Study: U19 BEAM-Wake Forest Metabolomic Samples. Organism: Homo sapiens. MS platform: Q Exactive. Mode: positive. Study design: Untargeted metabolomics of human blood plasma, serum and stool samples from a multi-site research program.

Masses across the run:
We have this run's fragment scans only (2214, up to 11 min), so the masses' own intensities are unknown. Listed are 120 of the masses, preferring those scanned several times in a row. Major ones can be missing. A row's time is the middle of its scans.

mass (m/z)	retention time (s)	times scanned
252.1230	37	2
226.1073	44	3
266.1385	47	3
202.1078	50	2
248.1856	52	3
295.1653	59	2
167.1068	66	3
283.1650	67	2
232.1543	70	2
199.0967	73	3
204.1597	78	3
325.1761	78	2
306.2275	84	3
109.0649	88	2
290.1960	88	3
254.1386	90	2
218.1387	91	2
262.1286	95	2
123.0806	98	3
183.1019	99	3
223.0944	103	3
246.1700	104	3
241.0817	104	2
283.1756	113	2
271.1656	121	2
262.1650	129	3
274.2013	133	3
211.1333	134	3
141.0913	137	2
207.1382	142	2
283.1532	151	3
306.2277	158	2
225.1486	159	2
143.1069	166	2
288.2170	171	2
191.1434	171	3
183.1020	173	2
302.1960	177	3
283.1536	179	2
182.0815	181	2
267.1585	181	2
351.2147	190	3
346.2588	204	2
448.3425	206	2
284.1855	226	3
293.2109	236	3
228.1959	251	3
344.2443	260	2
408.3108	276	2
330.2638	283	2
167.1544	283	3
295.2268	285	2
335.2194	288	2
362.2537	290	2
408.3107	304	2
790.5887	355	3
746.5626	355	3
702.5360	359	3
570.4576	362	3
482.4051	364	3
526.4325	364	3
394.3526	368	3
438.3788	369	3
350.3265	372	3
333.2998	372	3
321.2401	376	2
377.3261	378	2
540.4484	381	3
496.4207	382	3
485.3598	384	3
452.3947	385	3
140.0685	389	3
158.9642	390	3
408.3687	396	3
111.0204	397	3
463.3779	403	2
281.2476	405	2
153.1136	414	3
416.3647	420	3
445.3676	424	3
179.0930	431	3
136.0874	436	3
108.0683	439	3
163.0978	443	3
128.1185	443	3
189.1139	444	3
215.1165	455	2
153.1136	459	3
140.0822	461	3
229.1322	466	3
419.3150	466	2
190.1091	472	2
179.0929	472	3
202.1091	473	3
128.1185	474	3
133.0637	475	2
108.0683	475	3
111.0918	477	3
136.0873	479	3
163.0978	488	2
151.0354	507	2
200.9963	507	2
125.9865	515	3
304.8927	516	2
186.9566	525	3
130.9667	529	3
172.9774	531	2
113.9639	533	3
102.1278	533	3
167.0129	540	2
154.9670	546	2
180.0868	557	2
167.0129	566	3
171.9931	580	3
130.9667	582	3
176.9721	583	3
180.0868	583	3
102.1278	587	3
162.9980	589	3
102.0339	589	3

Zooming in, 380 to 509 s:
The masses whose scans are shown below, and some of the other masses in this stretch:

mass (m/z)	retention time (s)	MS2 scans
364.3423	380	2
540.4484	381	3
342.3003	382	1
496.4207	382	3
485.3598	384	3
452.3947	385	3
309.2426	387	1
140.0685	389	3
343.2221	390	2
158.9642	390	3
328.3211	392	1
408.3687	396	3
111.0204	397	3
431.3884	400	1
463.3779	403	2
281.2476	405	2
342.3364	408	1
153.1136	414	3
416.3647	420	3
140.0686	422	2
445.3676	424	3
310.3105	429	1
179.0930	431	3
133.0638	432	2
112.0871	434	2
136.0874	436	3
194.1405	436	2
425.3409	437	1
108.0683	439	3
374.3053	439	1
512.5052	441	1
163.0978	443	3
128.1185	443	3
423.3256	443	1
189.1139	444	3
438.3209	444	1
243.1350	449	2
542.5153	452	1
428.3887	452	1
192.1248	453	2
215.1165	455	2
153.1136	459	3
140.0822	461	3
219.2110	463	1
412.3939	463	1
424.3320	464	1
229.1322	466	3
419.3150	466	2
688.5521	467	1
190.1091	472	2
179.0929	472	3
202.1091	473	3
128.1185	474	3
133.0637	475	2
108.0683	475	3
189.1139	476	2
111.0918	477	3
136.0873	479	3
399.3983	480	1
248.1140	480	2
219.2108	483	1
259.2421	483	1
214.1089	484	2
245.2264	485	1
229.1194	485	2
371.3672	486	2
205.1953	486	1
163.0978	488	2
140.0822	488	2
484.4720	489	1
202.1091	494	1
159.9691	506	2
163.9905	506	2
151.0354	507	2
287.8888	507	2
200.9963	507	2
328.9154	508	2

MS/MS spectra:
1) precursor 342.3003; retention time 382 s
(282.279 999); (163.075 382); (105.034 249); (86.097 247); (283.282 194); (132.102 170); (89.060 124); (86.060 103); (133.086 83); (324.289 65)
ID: Likely formula C20H39NO3 ([M+H]+, ion C20H40NO3+). (p = 0.91).
Peak assignments:
86.060 = C4H8NO+
86.097 = C5H12N+
105.034 = C7H5O+
132.102 = C6H14NO2+
282.279 = C18H36NO+ (loss of C2H4O2)

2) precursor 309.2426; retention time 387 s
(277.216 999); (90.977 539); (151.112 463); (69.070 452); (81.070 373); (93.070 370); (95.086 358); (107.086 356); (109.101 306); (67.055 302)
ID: Ion formula C19H33O3+; adduct and structure open. (p = 1.00).
Peak assignments:
67.055 = C5H7+
69.070 = C5H9+
81.070 = C6H9+
93.070 = C7H9+
95.086 = C7H11+
107.086 = C8H11+
109.101 = C8H13+
151.112 = C10H15O+ (loss of C9H18O2)
277.216 = C18H29O2+ (loss of CH4O)

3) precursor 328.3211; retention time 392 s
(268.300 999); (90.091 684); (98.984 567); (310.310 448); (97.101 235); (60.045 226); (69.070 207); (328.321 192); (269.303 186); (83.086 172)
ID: Likely formula C20H41NO2 ([M+H]+, ion C20H42NO2+). (p = 0.93).
Structure candidates for C20H41NO2 [M+H]+, most likely first:
N-[(2S,3R)-3-hydroxyoctadecan-2-yl]acetamide, CCCCCCCCCCCCCCCC(O)C(C)NC(C)=O, p=0.49
other, p=0.51
Peak assignments:
60.045 = C2H6NO+
69.070 = C5H9+
83.086 = C6H11+
90.091 = C4H12NO+
97.101 = C7H13+
268.300 = C18H38N+ (loss of C2H4O2)
310.310 = C20H40NO+ (loss of H2O)
328.321 = C20H42NO2+ precursor

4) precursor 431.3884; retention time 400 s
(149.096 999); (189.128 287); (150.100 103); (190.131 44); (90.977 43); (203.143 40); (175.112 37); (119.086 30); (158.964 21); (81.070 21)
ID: Ion formula C29H51O2+; adduct and structure open. (p = 0.96).
Peak assignments:
149.096 = C10H13O+
189.128 = C13H17O+

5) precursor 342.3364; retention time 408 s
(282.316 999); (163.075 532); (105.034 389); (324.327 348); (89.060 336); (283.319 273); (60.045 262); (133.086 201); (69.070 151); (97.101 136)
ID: Likely formula C21H43NO2 ([M+H]+, ion C21H44NO2+). (p = 0.71).
Peak assignments:
60.045 = C2H6NO+
69.070 = C5H9+
97.101 = C7H13+
282.316 = C19H40N+ (loss of C2H4O2)
324.327 = C21H42NO+ (loss of H2O)

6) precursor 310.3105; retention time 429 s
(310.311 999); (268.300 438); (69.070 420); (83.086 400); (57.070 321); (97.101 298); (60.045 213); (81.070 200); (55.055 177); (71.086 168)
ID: Ion formula C20H40NO+; adduct and structure open. (p = 1.00).
Peak assignments:
55.055 = C4H7+
57.070 = C4H9+
60.045 = C2H6NO+
69.070 = C5H9+
71.086 = C5H11+
81.070 = C6H9+
83.086 = C6H11+
97.101 = C7H13+
268.300 = C18H38N+ (loss of C2H2O)
310.311 = C20H40NO+ precursor

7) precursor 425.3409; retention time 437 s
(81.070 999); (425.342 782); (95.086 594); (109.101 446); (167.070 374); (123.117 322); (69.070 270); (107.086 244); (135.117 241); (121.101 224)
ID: Ion formula C29H45O2+; adduct and structure open. (p = 0.90).
Peak assignments:
69.070 = C5H9+
81.070 = C6H9+
95.086 = C7H11+
107.086 = C8H11+
109.101 = C8H13+
121.101 = C9H13+
123.117 = C9H15+
135.117 = C10H15+
425.342 = C29H45O2+ precursor

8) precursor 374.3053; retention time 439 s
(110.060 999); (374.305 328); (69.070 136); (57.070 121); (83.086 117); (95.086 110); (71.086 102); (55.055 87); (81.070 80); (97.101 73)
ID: Ion formula C24H40NO2+; adduct and structure open. (p = 1.00).
Peak assignments:
55.055 = C4H7+
57.070 = C4H9+
69.070 = C5H9+
71.086 = C5H11+
81.070 = C6H9+
83.086 = C6H11+
95.086 = C7H11+
97.101 = C7H13+
110.060 = C6H8NO+
374.305 = C24H40NO2+ precursor

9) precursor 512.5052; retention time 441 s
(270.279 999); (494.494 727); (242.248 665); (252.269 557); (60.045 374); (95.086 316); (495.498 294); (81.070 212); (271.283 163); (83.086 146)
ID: Likely formula C32H65NO3 ([M+H]+, ion C32H66NO3+). (p = 0.94). Likely class: Sphingolipids.
Peak assignments:
60.045 = C2H6NO+
81.070 = C6H9+
83.086 = C6H11+
95.086 = C7H11+
242.248 = C15H32NO+
252.269 = C17H34N+
270.279 = C17H36NO+
494.494 = C32H64NO2+ (loss of H2O)

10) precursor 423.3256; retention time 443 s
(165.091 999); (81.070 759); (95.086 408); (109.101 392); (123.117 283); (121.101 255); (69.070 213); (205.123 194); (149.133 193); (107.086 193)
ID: Ion formula C29H43O2+; adduct and structure open. (p = 1.00). Likely class: Prenol lipids.
Peak assignments:
69.070 = C5H9+
81.070 = C6H9+
95.086 = C7H11+
107.086 = C8H11+
109.101 = C8H13+
121.101 = C9H13+
123.117 = C9H15+
149.133 = C11H17+
165.091 = C10H13O2+
205.123 = C13H17O2+

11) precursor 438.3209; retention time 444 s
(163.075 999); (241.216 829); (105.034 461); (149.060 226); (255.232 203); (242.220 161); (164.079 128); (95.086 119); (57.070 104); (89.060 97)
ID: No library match. Tentative formulas, best first: C25H44NO5+ 0.82. If C25H44NO5+: assigned product ions: 255.232 C16H31O2+, 241.216 C15H29O2+, 163.075 C10H11O2+, 149.060 C9H9O2+, 105.034 C7H5O+, 95.086 C7H11+, 57.070 C4H9+.

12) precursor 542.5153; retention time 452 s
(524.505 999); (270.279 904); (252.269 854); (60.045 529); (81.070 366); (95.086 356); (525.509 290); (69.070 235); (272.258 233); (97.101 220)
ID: Likely formula C33H67NO4 ([M+H]+, ion C33H68NO4+). (p = 0.97). Likely class: Sphingolipids.
Peak assignments:
60.045 = C2H6NO+
69.070 = C5H9+
81.070 = C6H9+
95.086 = C7H11+
97.101 = C7H13+
252.269 = C17H34N+
270.279 = C17H36NO+
272.258 = C16H34NO2+
524.505 = C33H66NO3+ (loss of H2O)

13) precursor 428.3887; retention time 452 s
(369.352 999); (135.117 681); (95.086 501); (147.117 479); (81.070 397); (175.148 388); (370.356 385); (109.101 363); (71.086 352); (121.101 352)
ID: Ion formula probably C29H50NO+. (p = 0.60).
Peak assignments:
71.086 = C5H11+
81.070 = C6H9+
95.086 = C7H11+
109.101 = C8H13+
121.101 = C9H13+
135.117 = C10H15+
147.117 = C11H15+
175.148 = C13H19+
369.352 = C27H45+ (loss of C2H5NO)

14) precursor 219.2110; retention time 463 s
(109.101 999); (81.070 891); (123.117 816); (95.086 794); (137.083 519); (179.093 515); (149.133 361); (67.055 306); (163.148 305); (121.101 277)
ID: Ion formula C16H27+; adduct and structure open. (p = 1.00).
Peak assignments:
67.055 = C5H7+ (loss of C11H20)
81.070 = C6H9+ (loss of C10H18)
95.086 = C7H11+ (loss of C9H16)
109.101 = C8H13+ (loss of C8H14)
121.101 = C9H13+ (loss of C7H14)
123.117 = C9H15+ (loss of C7H12)
149.133 = C11H17+ (loss of C5H10)
163.148 = C12H19+ (loss of C4H8)

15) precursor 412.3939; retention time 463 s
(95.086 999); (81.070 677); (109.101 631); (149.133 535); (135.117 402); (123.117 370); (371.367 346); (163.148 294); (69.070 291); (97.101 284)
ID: Ion formula probably C29H50N+. (p = 0.77).
Peak assignments:
69.070 = C5H9+
81.070 = C6H9+
95.086 = C7H11+
97.101 = C7H13+
109.101 = C8H13+
123.117 = C9H15+
135.117 = C10H15+
149.133 = C11H17+
163.148 = C12H19+
371.367 = C27H47+ (loss of C2H3N)

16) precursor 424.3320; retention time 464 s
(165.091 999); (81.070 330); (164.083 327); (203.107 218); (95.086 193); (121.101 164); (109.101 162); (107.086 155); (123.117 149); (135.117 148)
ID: Precursor ion composition C29H44O2+; no structure assigned.
Peak assignments:
81.070 = C6H9+
95.086 = C7H11+
107.086 = C8H11+
109.101 = C8H13+
121.101 = C9H13+
123.117 = C9H15+
135.117 = C10H15+
164.083 = C10H12O2+•
165.091 = C10H13O2+
203.107 = C13H15O2+

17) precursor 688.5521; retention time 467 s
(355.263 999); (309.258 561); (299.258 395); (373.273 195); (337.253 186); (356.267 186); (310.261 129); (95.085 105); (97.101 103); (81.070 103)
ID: Likely formula C42H70O6 ([M+NH4]+, ion C42H74NO6+). A better scan would help confirm this. (p = 0.83).
Structure candidates for C42H70O6 [M+NH4]+, most likely first:
cholic acid-C18:2, CCCCCC=CCC=CCCCCCCCC(=O)OC1CCC2(C)C(C1)CC(O)C1C2CC(O)C2(C)C(C(C)CCC(=O)O)CCC12, p=0.20
other, p=0.80
Peak assignments:
81.070 = C6H9+
95.085 = C7H11+
97.101 = C7H13+
299.258 = C18H35O3+
309.258 = C23H33+
337.253 = C24H33O+
355.263 = C24H35O2+
373.273 = C24H37O3+

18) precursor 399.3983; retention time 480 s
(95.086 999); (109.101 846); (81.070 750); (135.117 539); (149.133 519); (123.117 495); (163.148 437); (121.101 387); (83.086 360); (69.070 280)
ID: Ion formula C29H51+; adduct and structure open. (p = 0.92). Likely class: Steroids and steroid derivatives.
Peak assignments:
69.070 = C5H9+
81.070 = C6H9+
83.086 = C6H11+
95.086 = C7H11+
109.101 = C8H13+
121.101 = C9H13+
123.117 = C9H15+
135.117 = C10H15+
149.133 = C11H17+
163.148 = C12H19+

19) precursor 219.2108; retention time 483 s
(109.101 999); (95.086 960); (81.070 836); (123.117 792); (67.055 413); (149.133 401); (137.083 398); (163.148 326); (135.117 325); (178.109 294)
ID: Ion formula C16H27+; adduct and structure open. (p = 1.00).
Peak assignments:
67.055 = C5H7+ (loss of C11H20)
81.070 = C6H9+ (loss of C10H18)
95.086 = C7H11+ (loss of C9H16)
109.101 = C8H13+ (loss of C8H14)
123.117 = C9H15+ (loss of C7H12)
135.117 = C10H15+ (loss of C6H12)
149.133 = C11H17+ (loss of C5H10)
163.148 = C12H19+ (loss of C4H8)

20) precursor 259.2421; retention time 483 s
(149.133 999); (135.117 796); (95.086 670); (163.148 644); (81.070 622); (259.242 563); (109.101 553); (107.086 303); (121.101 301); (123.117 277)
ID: Ion formula C19H31+; adduct and structure open. (p = 1.00).
Peak assignments:
81.070 = C6H9+ (loss of C13H22)
95.086 = C7H11+ (loss of C12H20)
107.086 = C8H11+ (loss of C11H20)
109.101 = C8H13+ (loss of C11H18)
121.101 = C9H13+ (loss of C10H18)
123.117 = C9H15+ (loss of C10H16)
135.117 = C10H15+ (loss of C9H16)
149.133 = C11H17+ (loss of C8H14)
163.148 = C12H19+ (loss of C7H12)
259.242 = C19H31+ precursor

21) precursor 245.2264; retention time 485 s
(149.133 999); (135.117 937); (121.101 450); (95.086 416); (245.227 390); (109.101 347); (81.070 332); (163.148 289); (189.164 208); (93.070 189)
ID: Ion formula C18H29+; adduct and structure open. (p = 1.00).
Peak assignments:
81.070 = C6H9+ (loss of C12H20)
93.070 = C7H9+ (loss of C11H20)
95.086 = C7H11+ (loss of C11H18)
109.101 = C8H13+ (loss of C10H16)
121.101 = C9H13+ (loss of C9H16)
135.117 = C10H15+ (loss of C8H14)
149.133 = C11H17+ (loss of C7H12)
163.148 = C12H19+ (loss of C6H10)
189.164 = C14H21+ (loss of C4H8)
245.227 = C18H29+ precursor

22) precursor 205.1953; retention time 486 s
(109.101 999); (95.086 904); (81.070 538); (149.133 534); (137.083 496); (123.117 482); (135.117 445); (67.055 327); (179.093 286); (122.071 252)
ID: Ion formula C15H25+; adduct and structure open. (p = 1.00).
Structure candidates, most likely first:
Cedrene, CC1=CCC23CC1C(C)(C)C2CCC3C as [M+H]+, p=0.07
Cedrol, CC1CCC2C(C)(C)C3CC12CCC3(C)O as [M+H-H2O]+, p=0.06
b-Eudesmol, C=C1CCCC2(C)CCC(C(C)(C)O)CC12 as [M+H-H2O]+, p=0.04
other, p=0.83
Peak assignments:
67.055 = C5H7+ (loss of C10H18)
81.070 = C6H9+ (loss of C9H16)
95.086 = C7H11+ (loss of C8H14)
109.101 = C8H13+ (loss of C7H12)
123.117 = C9H15+ (loss of C6H10)
135.117 = C10H15+ (loss of C5H10)
149.133 = C11H17+ (loss of C4H8)

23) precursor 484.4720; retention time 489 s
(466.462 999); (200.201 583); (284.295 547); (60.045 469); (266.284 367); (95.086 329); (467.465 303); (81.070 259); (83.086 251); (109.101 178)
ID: Likely formula C30H61NO3 ([M+H]+, ion C30H62NO3+). (p = 0.97). Likely class: Sphingolipids.
Peak assignments:
60.045 = C2H6NO+
81.070 = C6H9+
83.086 = C6H11+
95.086 = C7H11+
109.101 = C8H13+
200.201 = C12H26NO+
266.284 = C18H36N+
284.295 = C18H38NO+
466.462 = C30H60NO2+ (loss of H2O)

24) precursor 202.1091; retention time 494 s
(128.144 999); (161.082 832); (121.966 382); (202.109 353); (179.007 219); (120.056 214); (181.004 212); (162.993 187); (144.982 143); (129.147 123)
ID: Ion formula C10H12N5+; adduct and structure open. A better scan would help confirm this. Much of the strong signal is not assigned to this ion.

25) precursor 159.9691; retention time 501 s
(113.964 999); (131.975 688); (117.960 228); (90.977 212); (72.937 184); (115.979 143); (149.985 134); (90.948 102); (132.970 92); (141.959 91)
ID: Reads as inorganic or metal-containing ion. (p = 0.80)

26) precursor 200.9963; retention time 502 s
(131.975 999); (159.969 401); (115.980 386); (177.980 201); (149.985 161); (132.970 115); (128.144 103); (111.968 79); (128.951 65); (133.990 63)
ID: Reads as inorganic or metal-containing ion. (p = 0.80)

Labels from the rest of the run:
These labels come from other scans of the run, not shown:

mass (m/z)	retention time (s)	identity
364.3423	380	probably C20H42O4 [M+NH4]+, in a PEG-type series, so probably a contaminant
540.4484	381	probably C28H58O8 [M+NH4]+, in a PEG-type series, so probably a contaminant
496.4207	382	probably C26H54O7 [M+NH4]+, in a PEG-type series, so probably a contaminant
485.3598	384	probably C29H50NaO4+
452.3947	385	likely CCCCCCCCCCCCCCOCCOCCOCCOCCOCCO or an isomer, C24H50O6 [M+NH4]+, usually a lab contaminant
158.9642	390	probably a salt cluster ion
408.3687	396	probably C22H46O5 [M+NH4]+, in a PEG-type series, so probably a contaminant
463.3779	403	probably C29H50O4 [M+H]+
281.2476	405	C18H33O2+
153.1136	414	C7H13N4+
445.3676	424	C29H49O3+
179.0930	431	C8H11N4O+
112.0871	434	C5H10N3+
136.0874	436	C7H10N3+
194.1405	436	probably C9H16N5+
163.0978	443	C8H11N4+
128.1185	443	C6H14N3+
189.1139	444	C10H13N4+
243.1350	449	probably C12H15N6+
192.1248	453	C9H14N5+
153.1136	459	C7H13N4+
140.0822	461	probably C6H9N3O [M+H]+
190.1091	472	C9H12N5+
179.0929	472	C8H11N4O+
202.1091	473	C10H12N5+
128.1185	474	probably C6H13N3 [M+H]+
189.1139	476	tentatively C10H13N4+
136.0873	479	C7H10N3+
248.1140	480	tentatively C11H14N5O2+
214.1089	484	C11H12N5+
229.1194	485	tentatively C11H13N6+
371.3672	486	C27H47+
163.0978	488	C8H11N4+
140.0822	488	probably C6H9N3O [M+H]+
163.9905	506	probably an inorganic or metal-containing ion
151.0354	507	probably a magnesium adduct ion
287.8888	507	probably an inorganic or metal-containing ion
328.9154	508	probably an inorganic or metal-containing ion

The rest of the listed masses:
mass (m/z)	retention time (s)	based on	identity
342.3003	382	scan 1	probably C20H39NO3 [M+H]+
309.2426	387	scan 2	C19H33O3+
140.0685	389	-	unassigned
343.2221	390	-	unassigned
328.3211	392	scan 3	probably C20H41NO2 [M+H]+
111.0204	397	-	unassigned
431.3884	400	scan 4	C29H51O2+
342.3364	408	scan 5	probably C21H43NO2 [M+H]+
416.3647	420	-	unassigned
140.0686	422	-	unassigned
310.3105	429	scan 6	C20H40NO+
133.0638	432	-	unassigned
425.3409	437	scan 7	C29H45O2+
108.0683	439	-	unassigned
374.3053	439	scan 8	C24H40NO2+
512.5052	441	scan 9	probably C32H65NO3 [M+H]+
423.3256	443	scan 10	C29H43O2+
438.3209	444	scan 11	unassigned
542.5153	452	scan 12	probably C33H67NO4 [M+H]+
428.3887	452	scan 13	tentatively C29H50NO+
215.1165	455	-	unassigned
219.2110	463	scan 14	C16H27+
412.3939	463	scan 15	tentatively C29H50N+
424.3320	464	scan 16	C29H44O2+
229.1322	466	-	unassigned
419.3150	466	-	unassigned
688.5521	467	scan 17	probably C42H70O6 [M+NH4]+
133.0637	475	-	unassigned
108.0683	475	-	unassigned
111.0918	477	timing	probably [M+H-NH3]+ of the molecule that gives 128.1185 (C6H13N3)
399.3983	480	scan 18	C29H51+
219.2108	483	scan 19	C16H27+
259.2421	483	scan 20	C19H31+
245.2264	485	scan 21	C18H29+
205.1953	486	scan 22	C15H25+
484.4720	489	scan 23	probably C30H61NO3 [M+H]+
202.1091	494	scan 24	probably C10H12N5+ (the spectrum may be mixed)
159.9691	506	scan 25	probably an inorganic or metal-containing ion
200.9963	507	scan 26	probably an inorganic or metal-containing ion

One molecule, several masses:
- At 474 s, 2 masses probably come from one molecule, C6H13N3: 128.1185 [M+H]+ and 111.0918 [M+H-NH3]+.